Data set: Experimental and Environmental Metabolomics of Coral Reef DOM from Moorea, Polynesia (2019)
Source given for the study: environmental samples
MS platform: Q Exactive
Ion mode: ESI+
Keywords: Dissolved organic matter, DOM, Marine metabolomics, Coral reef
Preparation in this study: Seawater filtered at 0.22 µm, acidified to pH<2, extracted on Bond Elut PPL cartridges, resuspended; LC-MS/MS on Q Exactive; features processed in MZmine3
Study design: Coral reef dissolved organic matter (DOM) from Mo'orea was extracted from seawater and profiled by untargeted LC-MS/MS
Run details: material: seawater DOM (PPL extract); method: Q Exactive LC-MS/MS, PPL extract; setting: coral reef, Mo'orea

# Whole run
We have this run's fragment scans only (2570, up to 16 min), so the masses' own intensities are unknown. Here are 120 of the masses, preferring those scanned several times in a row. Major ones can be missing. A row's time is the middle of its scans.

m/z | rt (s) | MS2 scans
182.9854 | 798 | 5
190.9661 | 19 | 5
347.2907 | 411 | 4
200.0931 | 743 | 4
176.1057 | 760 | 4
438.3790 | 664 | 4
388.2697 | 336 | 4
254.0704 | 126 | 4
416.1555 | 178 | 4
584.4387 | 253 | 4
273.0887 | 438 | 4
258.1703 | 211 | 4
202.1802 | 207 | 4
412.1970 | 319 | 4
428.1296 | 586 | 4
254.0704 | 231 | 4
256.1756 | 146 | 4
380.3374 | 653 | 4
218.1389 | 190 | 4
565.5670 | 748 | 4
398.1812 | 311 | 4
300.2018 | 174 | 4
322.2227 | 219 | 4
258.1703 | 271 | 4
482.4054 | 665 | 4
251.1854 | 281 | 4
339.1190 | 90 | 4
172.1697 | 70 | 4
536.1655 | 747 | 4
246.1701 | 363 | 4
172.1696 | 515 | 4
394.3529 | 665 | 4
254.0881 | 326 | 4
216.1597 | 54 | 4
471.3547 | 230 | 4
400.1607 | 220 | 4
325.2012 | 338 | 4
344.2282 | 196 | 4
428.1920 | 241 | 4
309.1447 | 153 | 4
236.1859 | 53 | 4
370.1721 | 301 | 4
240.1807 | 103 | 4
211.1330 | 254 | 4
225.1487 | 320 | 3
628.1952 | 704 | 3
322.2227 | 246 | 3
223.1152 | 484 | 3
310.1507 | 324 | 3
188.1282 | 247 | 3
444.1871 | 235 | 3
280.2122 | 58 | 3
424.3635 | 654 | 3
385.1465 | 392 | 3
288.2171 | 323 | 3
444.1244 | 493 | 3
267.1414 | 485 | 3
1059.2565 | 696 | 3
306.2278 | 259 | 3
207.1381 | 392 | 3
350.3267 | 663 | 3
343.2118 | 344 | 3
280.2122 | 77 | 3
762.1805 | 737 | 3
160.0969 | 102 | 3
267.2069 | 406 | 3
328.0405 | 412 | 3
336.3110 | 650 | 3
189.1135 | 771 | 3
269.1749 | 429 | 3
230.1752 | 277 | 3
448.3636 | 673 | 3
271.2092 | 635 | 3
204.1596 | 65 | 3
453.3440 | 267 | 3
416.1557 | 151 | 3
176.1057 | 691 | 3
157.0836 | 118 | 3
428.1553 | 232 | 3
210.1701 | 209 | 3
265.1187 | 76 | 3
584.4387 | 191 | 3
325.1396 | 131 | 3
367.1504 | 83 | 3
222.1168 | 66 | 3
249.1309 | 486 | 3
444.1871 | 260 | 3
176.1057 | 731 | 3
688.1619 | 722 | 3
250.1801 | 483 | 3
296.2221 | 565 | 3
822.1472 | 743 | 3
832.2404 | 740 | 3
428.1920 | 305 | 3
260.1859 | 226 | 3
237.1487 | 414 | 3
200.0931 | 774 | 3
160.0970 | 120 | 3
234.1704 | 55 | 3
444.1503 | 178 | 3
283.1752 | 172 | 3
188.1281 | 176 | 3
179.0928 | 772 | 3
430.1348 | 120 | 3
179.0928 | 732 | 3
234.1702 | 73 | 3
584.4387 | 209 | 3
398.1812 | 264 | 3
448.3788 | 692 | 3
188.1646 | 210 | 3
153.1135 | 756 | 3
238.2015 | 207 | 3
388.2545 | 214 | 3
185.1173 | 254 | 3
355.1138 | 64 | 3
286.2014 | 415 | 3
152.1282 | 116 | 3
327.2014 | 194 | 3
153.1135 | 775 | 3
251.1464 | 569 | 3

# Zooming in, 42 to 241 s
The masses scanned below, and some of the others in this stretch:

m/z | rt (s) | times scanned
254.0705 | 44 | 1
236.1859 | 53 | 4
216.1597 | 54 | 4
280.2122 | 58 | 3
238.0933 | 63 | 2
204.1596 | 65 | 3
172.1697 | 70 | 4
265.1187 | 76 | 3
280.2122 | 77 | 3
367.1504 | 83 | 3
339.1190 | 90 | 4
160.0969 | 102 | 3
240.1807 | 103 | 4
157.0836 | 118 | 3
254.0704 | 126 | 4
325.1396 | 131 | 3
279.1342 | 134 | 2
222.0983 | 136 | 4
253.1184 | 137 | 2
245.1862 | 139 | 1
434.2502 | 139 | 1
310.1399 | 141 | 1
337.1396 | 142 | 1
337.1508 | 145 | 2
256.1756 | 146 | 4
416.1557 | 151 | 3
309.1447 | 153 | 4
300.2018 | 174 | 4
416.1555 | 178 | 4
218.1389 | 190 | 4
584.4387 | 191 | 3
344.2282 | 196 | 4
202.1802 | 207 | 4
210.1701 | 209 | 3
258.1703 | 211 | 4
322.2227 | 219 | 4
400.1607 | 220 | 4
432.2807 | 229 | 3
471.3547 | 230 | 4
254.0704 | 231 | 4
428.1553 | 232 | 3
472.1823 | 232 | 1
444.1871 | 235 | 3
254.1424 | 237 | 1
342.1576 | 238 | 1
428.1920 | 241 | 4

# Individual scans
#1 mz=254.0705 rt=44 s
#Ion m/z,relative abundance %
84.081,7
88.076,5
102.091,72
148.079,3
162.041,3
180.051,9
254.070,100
Level 4: C9H12N5O2S+.
Peak assignments: 84.081 = C5H10N+ | 180.051 = C6H6N5O2+ (loss of C3H6S) | 254.070 = C9H12N5O2S+ precursor

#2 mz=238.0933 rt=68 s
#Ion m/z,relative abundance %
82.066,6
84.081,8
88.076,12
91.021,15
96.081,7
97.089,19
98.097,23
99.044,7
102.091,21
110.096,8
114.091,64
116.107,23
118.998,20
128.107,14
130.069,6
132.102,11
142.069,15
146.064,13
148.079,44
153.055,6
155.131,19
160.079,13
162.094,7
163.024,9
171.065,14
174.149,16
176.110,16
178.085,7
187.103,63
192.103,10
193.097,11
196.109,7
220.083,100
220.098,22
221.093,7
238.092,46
Tentative composition C9H12N5O3+. This spectrum alone may not be enough to confirm it.

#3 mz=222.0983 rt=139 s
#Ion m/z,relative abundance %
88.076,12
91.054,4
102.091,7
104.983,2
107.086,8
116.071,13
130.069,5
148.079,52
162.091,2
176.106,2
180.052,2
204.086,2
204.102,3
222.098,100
Tentative composition C9H20NOS2+. This spectrum alone may not be enough to confirm it.
Candidates for C9H19NOS2 [M+H]+, with the chance of each: CC(O)CN1CC(C)SSC(C)C1 (in silico) 11% | none of these 89%
Peak assignments: 88.076 = C4H10NO+ | 91.054 = C7H7+ | 102.091 = C5H12NO+ | 107.086 = C8H11+ | 130.069 = C6H12NS+ (loss of C3H8OS) | 148.079 = C6H14NOS+ (loss of C3H6S) | 222.098 = C9H20NOS2+ precursor

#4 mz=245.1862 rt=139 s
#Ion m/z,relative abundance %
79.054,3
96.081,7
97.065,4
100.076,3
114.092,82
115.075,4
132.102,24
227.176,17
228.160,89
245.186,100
Likely N-(6-aminohexanoyl)-6-aminohexanoic acid, NCCCCCC(=O)NCCCCCC(=O)O (C12H24N2O3, [M+H]+). Likely class: Fatty Acyls.
Candidates for C12H24N2O3 [M+H]+, with the chance of each: N-(6-aminohexanoyl)-6-aminohexanoic acid, NCCCCCC(=O)NCCCCCC(=O)O 73% | none of these 27%
Peak assignments: 96.081 = C6H10N+ | 97.065 = C6H9O+ | 114.092 = C6H12NO+ | 115.075 = C6H11O2+ | 132.102 = C6H14NO2+ | 227.176 = C12H23N2O2+ (loss of H2O) | 228.160 = C12H22NO3+ (loss of NH3) | 245.186 = C12H25N2O3+ precursor

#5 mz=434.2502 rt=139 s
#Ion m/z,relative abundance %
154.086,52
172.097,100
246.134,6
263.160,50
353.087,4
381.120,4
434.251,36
Candidate ion formulas, none certain: C19H36N3O8+, score 0.15. Small ions: 172.097 C8H14NO3+, 154.086 C8H12NO2+.

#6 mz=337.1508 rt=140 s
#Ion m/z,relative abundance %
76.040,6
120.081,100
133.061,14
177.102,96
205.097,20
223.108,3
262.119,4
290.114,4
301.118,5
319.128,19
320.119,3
Tentatively NCC(=O)NC(Cc1ccccc1)C(=O)NCC(=O)NCC(=O)O or a related isomer (C15H20N4O5, [M+H]+). Likely class: Polypeptides.
Peak assignments: 76.040 = C2H6NO2+ | 120.081 = C8H10N+ | 133.061 = C4H9N2O3+ | 177.102 = C10H13N2O+ | 205.097 = C11H13N2O2+ | 290.114 = C14H16N3O4+ (loss of CH5NO)

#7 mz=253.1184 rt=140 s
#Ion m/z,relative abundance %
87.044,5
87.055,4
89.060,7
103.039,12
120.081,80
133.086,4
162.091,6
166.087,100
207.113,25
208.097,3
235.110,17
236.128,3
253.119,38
Likely Ser-phe, NC(CO)C(=O)NC(Cc1ccccc1)C(=O)O or a close isomer (C12H16N2O4, [M+H]+). Likely class: Carboxylic acids and derivatives.
Peak assignments: 87.044 = C4H7O2+ | 89.060 = C4H9O2+ | 103.039 = C4H7O3+ | 120.081 = C8H10N+ | 133.086 = C6H13O3+ | 162.091 = C10H12NO+ (loss of C2H5NO3) | 166.087 = C9H12NO2+ (loss of C3H5NO2) | 207.113 = C11H15N2O2+ (loss of CH2O2) | 253.119 = C12H17N2O4+ precursor

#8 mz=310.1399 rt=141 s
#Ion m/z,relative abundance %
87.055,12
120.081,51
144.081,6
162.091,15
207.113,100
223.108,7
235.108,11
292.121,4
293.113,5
Likely Ser-Phe-Gly, NC(CO)C(=O)NC(Cc1ccccc1)C(=O)NCC(=O)O or a close isomer (C14H19N3O5, [M+H]+). Likely class: Polypeptides.
Peak assignments: 87.055 = C3H7N2O+ | 120.081 = C8H10N+ | 144.081 = C10H10N+ | 162.091 = C10H12NO+ | 207.113 = C11H15N2O2+ | 223.108 = C11H15N2O3+ (loss of C3H5NO2) | 235.108 = C12H15N2O3+ (loss of C2H5NO2) | 293.113 = C14H17N2O5+ (loss of NH3)

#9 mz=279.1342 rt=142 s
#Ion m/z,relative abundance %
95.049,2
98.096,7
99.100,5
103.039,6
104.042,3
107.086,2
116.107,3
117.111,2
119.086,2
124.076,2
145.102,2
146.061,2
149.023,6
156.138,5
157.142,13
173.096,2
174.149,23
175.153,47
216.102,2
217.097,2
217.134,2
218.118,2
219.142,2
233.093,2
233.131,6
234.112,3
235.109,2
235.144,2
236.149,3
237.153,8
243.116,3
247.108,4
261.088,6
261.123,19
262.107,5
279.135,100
Ion formula C14H19N2O4+; adduct and structure open. This scan alone may not settle the call.

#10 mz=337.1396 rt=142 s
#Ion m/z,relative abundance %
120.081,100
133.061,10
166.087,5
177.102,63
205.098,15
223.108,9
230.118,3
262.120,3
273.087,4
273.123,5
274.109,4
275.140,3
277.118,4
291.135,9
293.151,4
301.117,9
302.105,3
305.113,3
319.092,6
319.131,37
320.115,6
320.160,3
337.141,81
Likely formula C16H20N2O6 ([M+H]+, ion C16H21N2O6+).
Peak assignments: 120.081 = C8H10N+ | 133.061 = C4H9N2O3+ | 166.087 = C9H12NO2+ | 177.102 = C10H13N2O+ | 205.098 = C11H13N2O2+ | 223.108 = C11H15N2O3+ | 273.123 = C15H17N2O3+ (loss of CH2O2 + H2O) | 277.118 = C14H17N2O4+ (loss of C2H4O2) | 337.141 = C16H21N2O6+ precursor

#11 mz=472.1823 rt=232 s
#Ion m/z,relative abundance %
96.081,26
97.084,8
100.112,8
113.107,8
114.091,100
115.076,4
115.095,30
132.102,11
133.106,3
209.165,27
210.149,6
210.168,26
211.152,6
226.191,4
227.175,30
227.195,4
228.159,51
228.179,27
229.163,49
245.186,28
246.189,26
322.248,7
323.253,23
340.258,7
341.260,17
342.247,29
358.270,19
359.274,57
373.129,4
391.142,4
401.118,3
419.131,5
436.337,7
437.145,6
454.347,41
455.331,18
Ion formula C21H30NO11+; adduct and structure open.

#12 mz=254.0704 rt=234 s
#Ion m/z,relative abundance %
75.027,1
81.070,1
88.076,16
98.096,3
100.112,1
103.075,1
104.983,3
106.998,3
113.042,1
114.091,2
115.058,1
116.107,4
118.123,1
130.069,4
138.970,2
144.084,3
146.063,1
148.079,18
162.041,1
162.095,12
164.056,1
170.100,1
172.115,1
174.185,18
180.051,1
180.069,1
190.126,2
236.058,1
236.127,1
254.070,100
Small ions: 162.041 C6H4N5O+, 118.123 C6H16NO+, 116.107 C6H14NO+, 114.091 C6H12NO+, 100.112 C6H14N+, 98.096 C6H12N+, 88.076 C4H10NO+.

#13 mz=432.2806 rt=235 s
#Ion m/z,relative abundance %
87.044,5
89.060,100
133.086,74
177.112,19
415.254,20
Likely Nonaethylene glycol, OCCOCCOCCOCCOCCOCCOCCOCCOCCO (C18H38O10, [M+NH4]+). Likely class: Organooxygen compounds.
Candidates for C18H38O10 [M+NH4]+, with the chance of each: Nonaethylene glycol, OCCOCCOCCOCCOCCOCCOCCOCCOCCO 88% | none of these 12%
Peak assignments: 87.044 = C4H7O2+ | 89.060 = C4H9O2+ | 133.086 = C6H13O3+ | 177.112 = C8H17O4+ | 415.254 = C18H39O10+ (loss of NH3)

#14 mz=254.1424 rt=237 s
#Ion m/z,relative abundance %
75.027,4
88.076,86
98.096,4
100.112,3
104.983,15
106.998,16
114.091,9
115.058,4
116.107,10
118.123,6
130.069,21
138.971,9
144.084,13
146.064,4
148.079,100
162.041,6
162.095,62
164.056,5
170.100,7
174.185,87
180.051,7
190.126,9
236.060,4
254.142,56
Candidate ion formulas, none certain: C10H24NO4S+, score 0.26. Losses from the precursor: SO3 to 174.185. Small ions: 174.185 C10H24NO+, 118.123 C6H16NO+, 116.107 C6H14NO+, 88.076 C4H10NO+.

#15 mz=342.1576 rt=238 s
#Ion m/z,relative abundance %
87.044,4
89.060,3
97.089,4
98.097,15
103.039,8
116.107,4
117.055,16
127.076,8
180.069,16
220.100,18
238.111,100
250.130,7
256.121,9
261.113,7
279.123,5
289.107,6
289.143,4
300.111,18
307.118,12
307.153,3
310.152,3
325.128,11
Candidate ion formulas, none certain: C16H25ClN3O3+, score 0.11. Losses from the precursor: C3H6 to 300.111. Small ions: 127.076 C7H11O2+, 117.055 C5H9O3+, 103.039 C4H7O3+, 98.097 C6H12N+.

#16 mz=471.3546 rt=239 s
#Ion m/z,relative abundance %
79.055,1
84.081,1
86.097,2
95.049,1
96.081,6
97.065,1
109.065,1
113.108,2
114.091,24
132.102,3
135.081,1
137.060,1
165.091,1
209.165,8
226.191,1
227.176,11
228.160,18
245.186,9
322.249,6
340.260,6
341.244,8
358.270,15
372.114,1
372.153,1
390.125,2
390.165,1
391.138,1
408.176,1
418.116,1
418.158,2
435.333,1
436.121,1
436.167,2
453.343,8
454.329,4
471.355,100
[M+H]+ of C24H46N4O5; best candidate, uncertain: NCCCCCC(=O)NCCCCCC(=O)NCCCCCC(=O)NCCCCCC(=O)O. Likely class: Fatty Acyls.
Candidates for C24H46N4O5 [M+H]+, with the chance of each: NCCCCCC(=O)NCCCCCC(=O)NCCCCCC(=O)NCCCCCC(=O)O 58% | none of these 42%
Peak assignments: 79.055 = C6H7+ | 84.081 = C5H10N+ | 86.097 = C5H12N+ | 95.049 = C6H7O+ | 96.081 = C6H10N+ | 109.065 = C7H9O+ | 113.108 = C6H13N2+ | 114.091 = C6H12NO+ | 132.102 = C6H14NO2+ | 135.081 = C9H11O+ | 137.060 = C8H9O2+ | 165.091 = C10H13O2+ | 209.165 = C12H21N2O+ | 226.191 = C12H24N3O+ | 227.176 = C12H23N2O2+ | 228.160 = C12H22NO3+ | 245.186 = C12H25N2O3+ | 322.249 = C18H32N3O2+ | 340.260 = C18H34N3O3+ | 341.244 = C18H33N2O4+ | 358.270 = C18H36N3O4+ | 435.333 = C24H43N4O3+ (loss of 2 H2O) | 453.343 = C24H45N4O4+ (loss of H2O) | 454.329 = C24H44N3O5+ (loss of NH3) | 471.355 = C24H47N4O5+ precursor

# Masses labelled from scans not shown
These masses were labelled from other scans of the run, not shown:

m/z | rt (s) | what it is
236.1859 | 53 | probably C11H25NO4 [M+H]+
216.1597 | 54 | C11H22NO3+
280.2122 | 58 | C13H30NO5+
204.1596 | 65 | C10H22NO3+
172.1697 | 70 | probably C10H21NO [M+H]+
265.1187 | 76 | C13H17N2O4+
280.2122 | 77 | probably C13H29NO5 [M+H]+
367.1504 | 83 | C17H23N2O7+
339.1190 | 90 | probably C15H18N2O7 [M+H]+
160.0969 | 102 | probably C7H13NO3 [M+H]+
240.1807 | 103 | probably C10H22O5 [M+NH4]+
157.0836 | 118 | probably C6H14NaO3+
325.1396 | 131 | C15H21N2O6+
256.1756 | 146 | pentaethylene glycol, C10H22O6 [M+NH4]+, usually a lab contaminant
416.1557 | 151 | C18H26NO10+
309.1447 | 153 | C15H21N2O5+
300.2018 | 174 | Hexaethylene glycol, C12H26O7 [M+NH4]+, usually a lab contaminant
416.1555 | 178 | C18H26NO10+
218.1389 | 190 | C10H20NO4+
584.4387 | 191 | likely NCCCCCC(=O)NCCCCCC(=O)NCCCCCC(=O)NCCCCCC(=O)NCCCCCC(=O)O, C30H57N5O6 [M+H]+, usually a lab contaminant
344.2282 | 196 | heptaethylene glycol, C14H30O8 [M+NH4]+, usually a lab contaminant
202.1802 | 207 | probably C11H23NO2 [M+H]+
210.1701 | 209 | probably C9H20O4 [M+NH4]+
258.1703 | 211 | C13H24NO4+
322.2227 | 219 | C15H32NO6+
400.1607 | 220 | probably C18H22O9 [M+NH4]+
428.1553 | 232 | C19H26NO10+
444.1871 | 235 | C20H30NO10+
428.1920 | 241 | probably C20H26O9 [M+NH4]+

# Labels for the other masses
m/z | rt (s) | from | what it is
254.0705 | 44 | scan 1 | C9H12N5O2S+
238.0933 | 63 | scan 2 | tentatively C9H12N5O3+
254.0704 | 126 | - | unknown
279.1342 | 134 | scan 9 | probably C14H19N2O4+
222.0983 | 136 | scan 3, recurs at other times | tentatively C9H20NOS2+ (perhaps background, or a peak's tail)
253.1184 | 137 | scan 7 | likely Ser-phe or an isomer, C12H16N2O4 [M+H]+
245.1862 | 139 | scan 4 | likely N-(6-aminohexanoyl)-6-aminohexanoic acid, C12H24N2O3 [M+H]+, usually a lab contaminant
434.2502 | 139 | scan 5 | unknown
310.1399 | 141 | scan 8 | likely Ser-Phe-Gly or an isomer, C14H19N3O5 [M+H]+
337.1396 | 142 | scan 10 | probably C16H20N2O6 [M+H]+
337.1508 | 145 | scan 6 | tentatively NCC(=O)NC(Cc1ccccc1)C(=O)NCC(=O)NCC(=O)O or an isomer, C15H20N4O5 [M+H]+
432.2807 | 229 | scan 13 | likely Nonaethylene glycol, C18H38O10 [M+NH4]+, usually a lab contaminant
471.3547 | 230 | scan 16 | tentatively NCCCCCC(=O)NCCCCCC(=O)NCCCCCC(=O)NCCCCCC(=O)O, C24H46N4O5 [M+H]+, usually a lab contaminant
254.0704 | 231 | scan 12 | unknown
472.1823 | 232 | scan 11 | probably C21H30NO11+
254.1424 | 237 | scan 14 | unknown
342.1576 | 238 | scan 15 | unknown